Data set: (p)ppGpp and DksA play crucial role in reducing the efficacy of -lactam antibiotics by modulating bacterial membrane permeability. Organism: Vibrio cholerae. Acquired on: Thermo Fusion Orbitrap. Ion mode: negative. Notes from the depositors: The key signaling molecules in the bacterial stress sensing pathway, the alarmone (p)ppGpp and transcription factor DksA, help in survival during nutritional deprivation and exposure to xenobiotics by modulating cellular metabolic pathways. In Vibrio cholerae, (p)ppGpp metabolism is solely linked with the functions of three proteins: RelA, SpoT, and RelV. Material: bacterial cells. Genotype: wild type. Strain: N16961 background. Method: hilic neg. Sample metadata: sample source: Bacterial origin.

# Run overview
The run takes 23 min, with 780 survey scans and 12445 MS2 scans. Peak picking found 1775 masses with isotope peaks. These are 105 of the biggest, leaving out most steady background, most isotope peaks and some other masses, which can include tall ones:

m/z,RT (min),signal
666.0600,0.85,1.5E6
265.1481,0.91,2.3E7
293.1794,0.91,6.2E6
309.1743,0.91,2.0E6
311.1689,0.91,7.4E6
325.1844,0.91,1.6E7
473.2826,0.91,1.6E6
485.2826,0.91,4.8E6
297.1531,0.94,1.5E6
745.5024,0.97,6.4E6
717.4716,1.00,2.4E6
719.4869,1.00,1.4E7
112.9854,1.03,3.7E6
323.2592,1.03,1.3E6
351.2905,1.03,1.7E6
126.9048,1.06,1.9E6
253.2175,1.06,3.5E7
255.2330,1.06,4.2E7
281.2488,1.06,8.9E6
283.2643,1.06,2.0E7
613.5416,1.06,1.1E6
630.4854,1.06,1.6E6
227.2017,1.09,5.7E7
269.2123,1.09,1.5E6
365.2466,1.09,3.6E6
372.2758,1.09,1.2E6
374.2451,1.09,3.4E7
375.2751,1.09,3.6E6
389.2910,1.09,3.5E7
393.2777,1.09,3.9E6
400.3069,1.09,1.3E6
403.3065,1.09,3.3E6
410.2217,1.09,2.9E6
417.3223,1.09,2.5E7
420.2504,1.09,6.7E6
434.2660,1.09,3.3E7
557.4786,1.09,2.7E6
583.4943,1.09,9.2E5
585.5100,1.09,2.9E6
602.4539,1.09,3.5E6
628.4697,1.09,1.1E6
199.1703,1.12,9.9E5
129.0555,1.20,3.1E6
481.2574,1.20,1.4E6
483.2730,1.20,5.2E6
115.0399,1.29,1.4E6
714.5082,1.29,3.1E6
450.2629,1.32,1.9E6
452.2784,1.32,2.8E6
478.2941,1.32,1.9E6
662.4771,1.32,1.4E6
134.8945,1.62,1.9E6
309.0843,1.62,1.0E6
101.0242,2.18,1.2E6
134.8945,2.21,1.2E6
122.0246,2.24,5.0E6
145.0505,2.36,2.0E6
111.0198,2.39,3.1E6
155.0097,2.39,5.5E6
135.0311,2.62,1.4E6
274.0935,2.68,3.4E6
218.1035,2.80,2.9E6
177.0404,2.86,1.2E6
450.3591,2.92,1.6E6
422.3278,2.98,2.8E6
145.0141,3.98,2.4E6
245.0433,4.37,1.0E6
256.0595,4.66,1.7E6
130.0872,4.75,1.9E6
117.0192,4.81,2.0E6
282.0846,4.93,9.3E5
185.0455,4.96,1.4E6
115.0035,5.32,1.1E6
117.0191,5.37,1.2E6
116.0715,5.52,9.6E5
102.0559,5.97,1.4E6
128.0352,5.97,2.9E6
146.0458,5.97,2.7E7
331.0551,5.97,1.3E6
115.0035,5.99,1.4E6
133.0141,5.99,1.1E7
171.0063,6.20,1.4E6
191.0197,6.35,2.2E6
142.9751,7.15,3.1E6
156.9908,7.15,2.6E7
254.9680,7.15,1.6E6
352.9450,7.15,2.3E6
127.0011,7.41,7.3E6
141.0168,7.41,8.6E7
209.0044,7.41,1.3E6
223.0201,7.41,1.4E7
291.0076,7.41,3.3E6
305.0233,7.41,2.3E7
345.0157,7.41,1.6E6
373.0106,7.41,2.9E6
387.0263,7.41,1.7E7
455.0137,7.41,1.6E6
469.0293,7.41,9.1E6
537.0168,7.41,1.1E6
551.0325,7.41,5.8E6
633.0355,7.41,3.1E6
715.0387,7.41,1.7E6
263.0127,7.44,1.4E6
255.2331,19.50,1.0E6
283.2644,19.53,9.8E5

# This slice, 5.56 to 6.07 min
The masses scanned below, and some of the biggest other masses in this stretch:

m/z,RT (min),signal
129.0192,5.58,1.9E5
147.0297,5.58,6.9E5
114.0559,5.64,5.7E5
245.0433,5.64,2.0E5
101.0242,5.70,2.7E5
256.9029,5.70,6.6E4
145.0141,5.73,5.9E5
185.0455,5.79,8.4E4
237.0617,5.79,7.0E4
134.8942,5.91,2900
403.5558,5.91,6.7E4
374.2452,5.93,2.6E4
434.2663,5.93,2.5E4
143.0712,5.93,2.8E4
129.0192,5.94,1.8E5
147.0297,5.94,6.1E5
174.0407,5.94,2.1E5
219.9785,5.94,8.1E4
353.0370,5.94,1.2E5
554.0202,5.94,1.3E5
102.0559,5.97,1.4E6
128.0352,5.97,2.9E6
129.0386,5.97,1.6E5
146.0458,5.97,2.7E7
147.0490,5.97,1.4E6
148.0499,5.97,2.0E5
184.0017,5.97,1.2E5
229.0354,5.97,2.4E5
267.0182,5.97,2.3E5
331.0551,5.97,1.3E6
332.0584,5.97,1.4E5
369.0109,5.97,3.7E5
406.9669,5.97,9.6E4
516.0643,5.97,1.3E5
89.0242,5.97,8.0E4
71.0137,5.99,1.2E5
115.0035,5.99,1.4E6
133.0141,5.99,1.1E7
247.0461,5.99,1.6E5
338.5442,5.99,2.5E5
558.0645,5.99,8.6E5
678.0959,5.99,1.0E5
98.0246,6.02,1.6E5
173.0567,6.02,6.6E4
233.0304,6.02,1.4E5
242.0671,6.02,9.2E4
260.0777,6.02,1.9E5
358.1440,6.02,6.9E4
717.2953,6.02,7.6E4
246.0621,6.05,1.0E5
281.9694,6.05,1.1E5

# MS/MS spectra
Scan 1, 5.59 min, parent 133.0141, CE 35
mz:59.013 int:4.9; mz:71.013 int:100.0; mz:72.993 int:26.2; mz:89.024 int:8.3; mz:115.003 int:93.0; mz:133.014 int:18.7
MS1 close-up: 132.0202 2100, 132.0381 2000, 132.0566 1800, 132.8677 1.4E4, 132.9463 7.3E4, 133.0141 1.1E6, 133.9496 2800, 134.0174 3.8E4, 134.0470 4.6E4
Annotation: Ion formula C4H5O5-; adduct and structure open. Confidence 1.00. Likely class: Hydroxy acids and derivatives.
Assigned peaks:
  133.014 C4H5O5- (precursor)
  115.003 C4H3O4- (loss of H2O)
  89.024 C3H5O3- (loss of CO2)
  72.993 C2HO3- (loss of C2H4O2)
  71.013 C3H3O2- (loss of CH2O3)
  59.013 C2H3O2- (loss of C2H2O3)

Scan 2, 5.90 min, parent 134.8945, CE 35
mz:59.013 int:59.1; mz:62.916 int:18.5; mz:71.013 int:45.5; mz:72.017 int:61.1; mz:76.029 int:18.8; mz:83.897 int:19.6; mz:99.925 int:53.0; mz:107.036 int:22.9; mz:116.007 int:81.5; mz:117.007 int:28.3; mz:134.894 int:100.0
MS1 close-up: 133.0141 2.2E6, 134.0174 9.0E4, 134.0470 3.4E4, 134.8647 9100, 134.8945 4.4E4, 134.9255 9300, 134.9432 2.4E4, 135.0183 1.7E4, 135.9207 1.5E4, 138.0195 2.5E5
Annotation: Not annotated. The spectrum may be mixed.

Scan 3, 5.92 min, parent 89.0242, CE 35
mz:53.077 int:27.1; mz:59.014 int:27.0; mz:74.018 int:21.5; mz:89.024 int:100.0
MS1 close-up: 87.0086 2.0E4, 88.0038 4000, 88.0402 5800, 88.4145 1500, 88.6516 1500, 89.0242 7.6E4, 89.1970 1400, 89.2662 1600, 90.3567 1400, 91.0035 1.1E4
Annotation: Tentative composition C3H5O3-. This scan alone may not settle the call.

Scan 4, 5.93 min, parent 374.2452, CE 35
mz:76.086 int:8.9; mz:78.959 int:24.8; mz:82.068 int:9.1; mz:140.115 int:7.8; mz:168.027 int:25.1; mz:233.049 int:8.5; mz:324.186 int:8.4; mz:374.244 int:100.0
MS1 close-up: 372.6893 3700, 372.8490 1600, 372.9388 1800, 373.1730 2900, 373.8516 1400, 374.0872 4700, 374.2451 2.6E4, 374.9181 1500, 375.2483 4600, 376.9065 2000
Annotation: Tentative composition C21H32N3O3-. Another ion of the same compound would help confirm this.

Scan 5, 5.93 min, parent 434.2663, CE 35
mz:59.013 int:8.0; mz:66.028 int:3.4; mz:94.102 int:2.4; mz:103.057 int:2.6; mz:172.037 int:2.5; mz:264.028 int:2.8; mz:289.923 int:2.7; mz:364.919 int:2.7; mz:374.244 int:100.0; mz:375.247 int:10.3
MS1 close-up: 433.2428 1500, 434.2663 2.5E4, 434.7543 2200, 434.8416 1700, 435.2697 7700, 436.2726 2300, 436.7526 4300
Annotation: C23H36N3O5-; most likely C21H33N3O3 as [M+CH3COO]-. No structure assigned. Confidence 0.78. Likely class: Benzene and substituted derivatives.
Structure candidates for C21H33N3O3 [M+CH3COO]-, most likely first:
  CC(C)(C)C(=O)Nc1cc(NC(=O)C(C)(C)C)cc(NC(=O)C(C)(C)C)c1, p=31%
  N-[3,5-bis(3-methylbutanoylamino)phenyl]-3-methylbutanamide, CC(C)CC(=O)Nc1cc(NC(=O)CC(C)C)cc(NC(=O)CC(C)C)c1, p=4%
  none of these, p=65%
Assigned peaks:
  374.244 C21H32N3O3- (loss of C2H4O2)
  59.013 C2H3O2-

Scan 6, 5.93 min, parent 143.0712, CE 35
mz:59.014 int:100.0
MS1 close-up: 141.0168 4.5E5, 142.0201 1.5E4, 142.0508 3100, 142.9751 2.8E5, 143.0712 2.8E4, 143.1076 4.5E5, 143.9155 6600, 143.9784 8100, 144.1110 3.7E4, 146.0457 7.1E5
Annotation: C7H11O3-; most likely C7H12O3 as [M-H]-. No structure assigned. Confidence 0.88. The spectrum may be mixed.
Assigned peaks:
  59.014 C2H3O2- (loss of C5H8O)

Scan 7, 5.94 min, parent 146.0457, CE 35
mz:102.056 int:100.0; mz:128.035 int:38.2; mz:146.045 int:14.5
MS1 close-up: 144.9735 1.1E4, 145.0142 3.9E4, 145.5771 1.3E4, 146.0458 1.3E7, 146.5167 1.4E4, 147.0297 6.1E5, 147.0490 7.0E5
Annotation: Ion formula C5H8NO4-; adduct and structure open. Confidence 1.00. Likely class: Carboxylic acids and derivatives.
Assigned peaks:
  146.045 C5H8NO4- (precursor)
  128.035 C5H6NO3- (loss of H2O)
  102.056 C4H8NO2- (loss of CO2)

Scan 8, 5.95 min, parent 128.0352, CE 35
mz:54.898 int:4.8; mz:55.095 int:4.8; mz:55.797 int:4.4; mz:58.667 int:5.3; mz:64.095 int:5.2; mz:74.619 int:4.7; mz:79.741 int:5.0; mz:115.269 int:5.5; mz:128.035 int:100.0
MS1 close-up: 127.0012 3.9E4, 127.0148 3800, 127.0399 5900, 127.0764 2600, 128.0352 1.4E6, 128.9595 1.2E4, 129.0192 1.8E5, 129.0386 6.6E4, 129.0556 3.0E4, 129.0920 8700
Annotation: Comes out with scan 7, whose fragments include this mass, so it may be a piece broken off in the ion source. Going by this scan only: Ion formula C5H6NO3-; adduct and structure open. Another ion of the same compound would help confirm this.

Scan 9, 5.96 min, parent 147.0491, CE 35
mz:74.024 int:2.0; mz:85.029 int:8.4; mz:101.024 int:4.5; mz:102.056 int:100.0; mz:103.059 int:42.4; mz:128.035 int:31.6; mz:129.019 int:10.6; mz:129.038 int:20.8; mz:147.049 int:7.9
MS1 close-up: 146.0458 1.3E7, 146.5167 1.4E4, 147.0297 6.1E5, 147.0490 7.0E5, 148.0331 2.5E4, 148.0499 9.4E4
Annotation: [M-H]- of C5H9NO4; best candidate, uncertain: glutamic acid, NC(CCC(=O)O)C(=O)O. What was isolated is the M+1 isotope of that ion. Confidence 0.62.

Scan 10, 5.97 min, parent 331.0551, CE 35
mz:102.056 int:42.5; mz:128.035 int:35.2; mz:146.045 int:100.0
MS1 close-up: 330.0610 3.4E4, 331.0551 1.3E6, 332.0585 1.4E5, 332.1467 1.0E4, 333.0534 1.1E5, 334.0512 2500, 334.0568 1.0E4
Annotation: Tentative composition C8H16N2O10P-. Another ion of the same compound would help confirm this. Confidence 0.68.
Assigned peaks:
  146.045 C5H8NO4-
  128.035 C5H6NO3-
  102.056 C4H8NO2-

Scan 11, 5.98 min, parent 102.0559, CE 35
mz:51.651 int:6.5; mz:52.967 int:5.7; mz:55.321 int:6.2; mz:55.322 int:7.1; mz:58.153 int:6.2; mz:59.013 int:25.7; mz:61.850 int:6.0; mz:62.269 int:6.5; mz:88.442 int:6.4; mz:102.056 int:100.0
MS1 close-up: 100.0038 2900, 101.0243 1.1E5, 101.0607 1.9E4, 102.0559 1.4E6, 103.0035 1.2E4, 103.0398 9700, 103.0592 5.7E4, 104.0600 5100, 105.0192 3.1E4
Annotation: Appears at about the same time as scan 7, whose fragments include this mass, so it may be a piece formed before the scan. Without that clue: Ion formula C4H8NO2-; adduct and structure open. Possibly formed in the source.

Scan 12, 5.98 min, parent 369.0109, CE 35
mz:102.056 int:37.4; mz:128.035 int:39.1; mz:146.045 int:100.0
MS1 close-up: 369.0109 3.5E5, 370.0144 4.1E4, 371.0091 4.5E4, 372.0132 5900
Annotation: Unassigned.

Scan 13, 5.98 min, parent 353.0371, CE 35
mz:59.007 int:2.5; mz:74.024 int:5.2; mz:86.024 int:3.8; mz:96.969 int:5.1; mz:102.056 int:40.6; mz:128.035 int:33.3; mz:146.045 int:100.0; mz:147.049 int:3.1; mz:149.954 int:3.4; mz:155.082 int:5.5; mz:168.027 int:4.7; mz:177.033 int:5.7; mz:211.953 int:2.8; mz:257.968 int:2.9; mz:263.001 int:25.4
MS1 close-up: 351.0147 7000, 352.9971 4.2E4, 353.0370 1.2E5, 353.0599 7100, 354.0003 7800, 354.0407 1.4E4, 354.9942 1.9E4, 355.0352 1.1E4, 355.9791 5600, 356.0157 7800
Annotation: No confident match or formula.

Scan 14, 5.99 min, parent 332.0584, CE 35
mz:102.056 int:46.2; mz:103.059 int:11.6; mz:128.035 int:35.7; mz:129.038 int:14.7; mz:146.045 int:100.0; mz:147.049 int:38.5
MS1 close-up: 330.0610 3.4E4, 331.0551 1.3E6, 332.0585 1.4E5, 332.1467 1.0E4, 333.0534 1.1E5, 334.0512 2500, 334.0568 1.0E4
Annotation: Formula candidates: C16H11FNO6-, score 0.47.

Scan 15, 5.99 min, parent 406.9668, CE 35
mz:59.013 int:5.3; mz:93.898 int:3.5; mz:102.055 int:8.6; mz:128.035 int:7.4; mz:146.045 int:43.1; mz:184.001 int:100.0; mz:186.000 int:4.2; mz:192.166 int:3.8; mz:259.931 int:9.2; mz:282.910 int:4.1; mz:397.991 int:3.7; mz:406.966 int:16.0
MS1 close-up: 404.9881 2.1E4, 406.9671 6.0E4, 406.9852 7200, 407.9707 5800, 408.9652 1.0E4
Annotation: No annotation.

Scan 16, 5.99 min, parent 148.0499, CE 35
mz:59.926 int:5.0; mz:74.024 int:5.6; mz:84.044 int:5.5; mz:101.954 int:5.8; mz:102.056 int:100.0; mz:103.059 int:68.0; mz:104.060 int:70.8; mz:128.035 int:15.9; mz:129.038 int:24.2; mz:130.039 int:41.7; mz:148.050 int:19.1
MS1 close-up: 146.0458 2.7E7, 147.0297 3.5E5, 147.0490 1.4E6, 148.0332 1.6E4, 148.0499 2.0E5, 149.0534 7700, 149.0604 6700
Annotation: Neutral losses: H2O to 130.039, CO2 to 104.060.

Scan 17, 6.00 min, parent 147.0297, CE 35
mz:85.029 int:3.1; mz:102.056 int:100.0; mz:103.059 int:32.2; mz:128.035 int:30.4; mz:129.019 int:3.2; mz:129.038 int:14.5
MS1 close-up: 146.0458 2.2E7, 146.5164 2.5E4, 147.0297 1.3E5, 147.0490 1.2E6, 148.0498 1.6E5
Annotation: Ion formula C5H7O5-; adduct and structure open. Much of the strong signal is not assigned to this ion. The spectrum may be mixed.

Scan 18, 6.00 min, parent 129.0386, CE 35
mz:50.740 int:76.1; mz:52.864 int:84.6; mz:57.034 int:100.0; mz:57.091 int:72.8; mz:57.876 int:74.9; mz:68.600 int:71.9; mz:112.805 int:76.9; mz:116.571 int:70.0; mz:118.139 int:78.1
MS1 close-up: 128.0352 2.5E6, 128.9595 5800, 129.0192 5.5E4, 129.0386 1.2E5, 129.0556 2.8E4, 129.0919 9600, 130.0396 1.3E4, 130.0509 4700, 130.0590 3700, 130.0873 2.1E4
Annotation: Tentative composition C5H6NO3-. What was isolated is the M+1 isotope of that ion.

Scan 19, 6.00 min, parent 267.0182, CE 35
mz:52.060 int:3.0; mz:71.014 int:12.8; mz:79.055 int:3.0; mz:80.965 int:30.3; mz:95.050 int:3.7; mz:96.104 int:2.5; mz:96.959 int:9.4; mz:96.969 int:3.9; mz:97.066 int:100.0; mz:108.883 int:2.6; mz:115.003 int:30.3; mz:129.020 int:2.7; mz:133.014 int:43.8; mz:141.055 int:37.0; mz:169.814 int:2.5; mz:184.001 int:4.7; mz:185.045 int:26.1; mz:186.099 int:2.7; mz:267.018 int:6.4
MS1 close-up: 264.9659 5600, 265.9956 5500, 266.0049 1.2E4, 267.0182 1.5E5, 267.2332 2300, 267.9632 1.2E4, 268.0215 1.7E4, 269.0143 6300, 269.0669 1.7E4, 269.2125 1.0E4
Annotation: Formula C8H12O8S ([M-H]-), rings plus double bonds: 3. No structure assigned.
Assigned peaks:
  267.018 C8H11O8S- (precursor)
  185.045 C8H9O5- (loss of H2O3S)
  141.055 C7H9O3-
  133.014 C4H5O5-
  115.003 C4H3O4-
  97.066 C6H9O-
  96.959 HO4S-
  80.965 HO3S-
  71.014 C3H3O2-

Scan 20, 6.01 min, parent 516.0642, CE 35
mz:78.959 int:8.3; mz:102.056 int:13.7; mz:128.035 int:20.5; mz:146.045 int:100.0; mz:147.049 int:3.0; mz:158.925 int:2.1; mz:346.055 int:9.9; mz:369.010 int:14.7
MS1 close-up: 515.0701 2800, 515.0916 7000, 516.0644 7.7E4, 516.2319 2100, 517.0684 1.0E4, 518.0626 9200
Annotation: Not annotated.

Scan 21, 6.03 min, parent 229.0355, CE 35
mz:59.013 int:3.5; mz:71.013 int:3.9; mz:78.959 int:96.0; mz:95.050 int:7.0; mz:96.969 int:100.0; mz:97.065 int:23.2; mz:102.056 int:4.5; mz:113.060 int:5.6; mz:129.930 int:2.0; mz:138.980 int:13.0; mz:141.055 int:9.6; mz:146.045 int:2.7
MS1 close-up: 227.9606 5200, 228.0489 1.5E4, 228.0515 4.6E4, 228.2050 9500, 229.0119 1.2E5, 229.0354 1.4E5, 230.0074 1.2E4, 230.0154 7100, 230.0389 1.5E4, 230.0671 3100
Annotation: Ion formula C9H9O7-; adduct and structure open. This scan alone may not settle the call. Much of the strong signal is not assigned to this ion.

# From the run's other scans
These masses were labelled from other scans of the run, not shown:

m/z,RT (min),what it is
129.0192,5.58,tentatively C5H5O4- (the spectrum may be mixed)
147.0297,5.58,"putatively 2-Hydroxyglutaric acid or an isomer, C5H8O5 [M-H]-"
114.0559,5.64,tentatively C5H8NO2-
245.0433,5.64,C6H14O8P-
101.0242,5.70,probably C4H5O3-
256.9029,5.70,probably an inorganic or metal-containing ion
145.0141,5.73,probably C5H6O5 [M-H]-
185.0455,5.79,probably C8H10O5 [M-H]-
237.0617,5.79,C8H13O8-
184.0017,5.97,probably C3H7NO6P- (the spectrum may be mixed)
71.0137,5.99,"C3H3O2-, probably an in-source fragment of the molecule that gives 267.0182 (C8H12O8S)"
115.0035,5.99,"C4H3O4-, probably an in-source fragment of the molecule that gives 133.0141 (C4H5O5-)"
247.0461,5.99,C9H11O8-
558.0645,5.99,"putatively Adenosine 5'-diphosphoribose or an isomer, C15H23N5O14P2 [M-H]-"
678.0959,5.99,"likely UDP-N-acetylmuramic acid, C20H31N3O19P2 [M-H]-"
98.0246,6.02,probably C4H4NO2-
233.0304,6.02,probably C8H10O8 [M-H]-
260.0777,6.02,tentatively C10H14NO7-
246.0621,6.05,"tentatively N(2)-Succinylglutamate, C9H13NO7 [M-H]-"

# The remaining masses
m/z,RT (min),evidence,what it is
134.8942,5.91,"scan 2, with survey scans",probably an isotope peak of 132.9000
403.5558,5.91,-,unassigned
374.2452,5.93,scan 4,tentatively C21H32N3O3-
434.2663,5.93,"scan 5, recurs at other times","probably C21H33N3O3 [M+CH3COO]- (perhaps background, or a peak's tail)"
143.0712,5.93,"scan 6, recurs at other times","probably C7H12O3 [M-H]- (the spectrum may be mixed) (perhaps background, or a peak's tail)"
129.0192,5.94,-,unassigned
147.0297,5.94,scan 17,probably C5H7O5- (the spectrum may be mixed)
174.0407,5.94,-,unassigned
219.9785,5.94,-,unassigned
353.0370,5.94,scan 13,unassigned
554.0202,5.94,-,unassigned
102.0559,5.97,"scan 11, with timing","C4H8NO2-, probably an in-source fragment of the molecule that gives 146.0458 (C5H8NO4-)"
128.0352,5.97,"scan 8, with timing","C5H6NO3-, probably an in-source fragment of the molecule that gives 146.0458 (C5H8NO4-)"
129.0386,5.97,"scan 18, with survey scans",probably an isotope peak of 128.0352
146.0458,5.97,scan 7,C5H8NO4-
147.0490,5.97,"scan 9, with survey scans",probably an isotope peak of 146.0458
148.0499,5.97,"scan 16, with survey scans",probably an isotope peak of 146.0458
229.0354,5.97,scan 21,probably C9H9O7- (the spectrum may be mixed)
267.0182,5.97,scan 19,probably C8H12O8S [M-H]-
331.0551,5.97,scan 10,tentatively C8H16N2O10P-
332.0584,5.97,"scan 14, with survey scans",probably an isotope peak of 331.0551
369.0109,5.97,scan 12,unassigned
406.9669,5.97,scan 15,unassigned
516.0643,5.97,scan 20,unassigned
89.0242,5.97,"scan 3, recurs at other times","tentatively C3H5O3- (perhaps background, or a peak's tail)"
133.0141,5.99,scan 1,C4H5O5-
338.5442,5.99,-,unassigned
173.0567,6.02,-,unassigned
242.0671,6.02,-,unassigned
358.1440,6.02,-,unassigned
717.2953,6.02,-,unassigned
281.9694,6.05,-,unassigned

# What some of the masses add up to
- At 5.97 min, 2 masses probably come from one molecule, C8H12O8S: 267.0182 [M-H]- and 71.0137 fragment.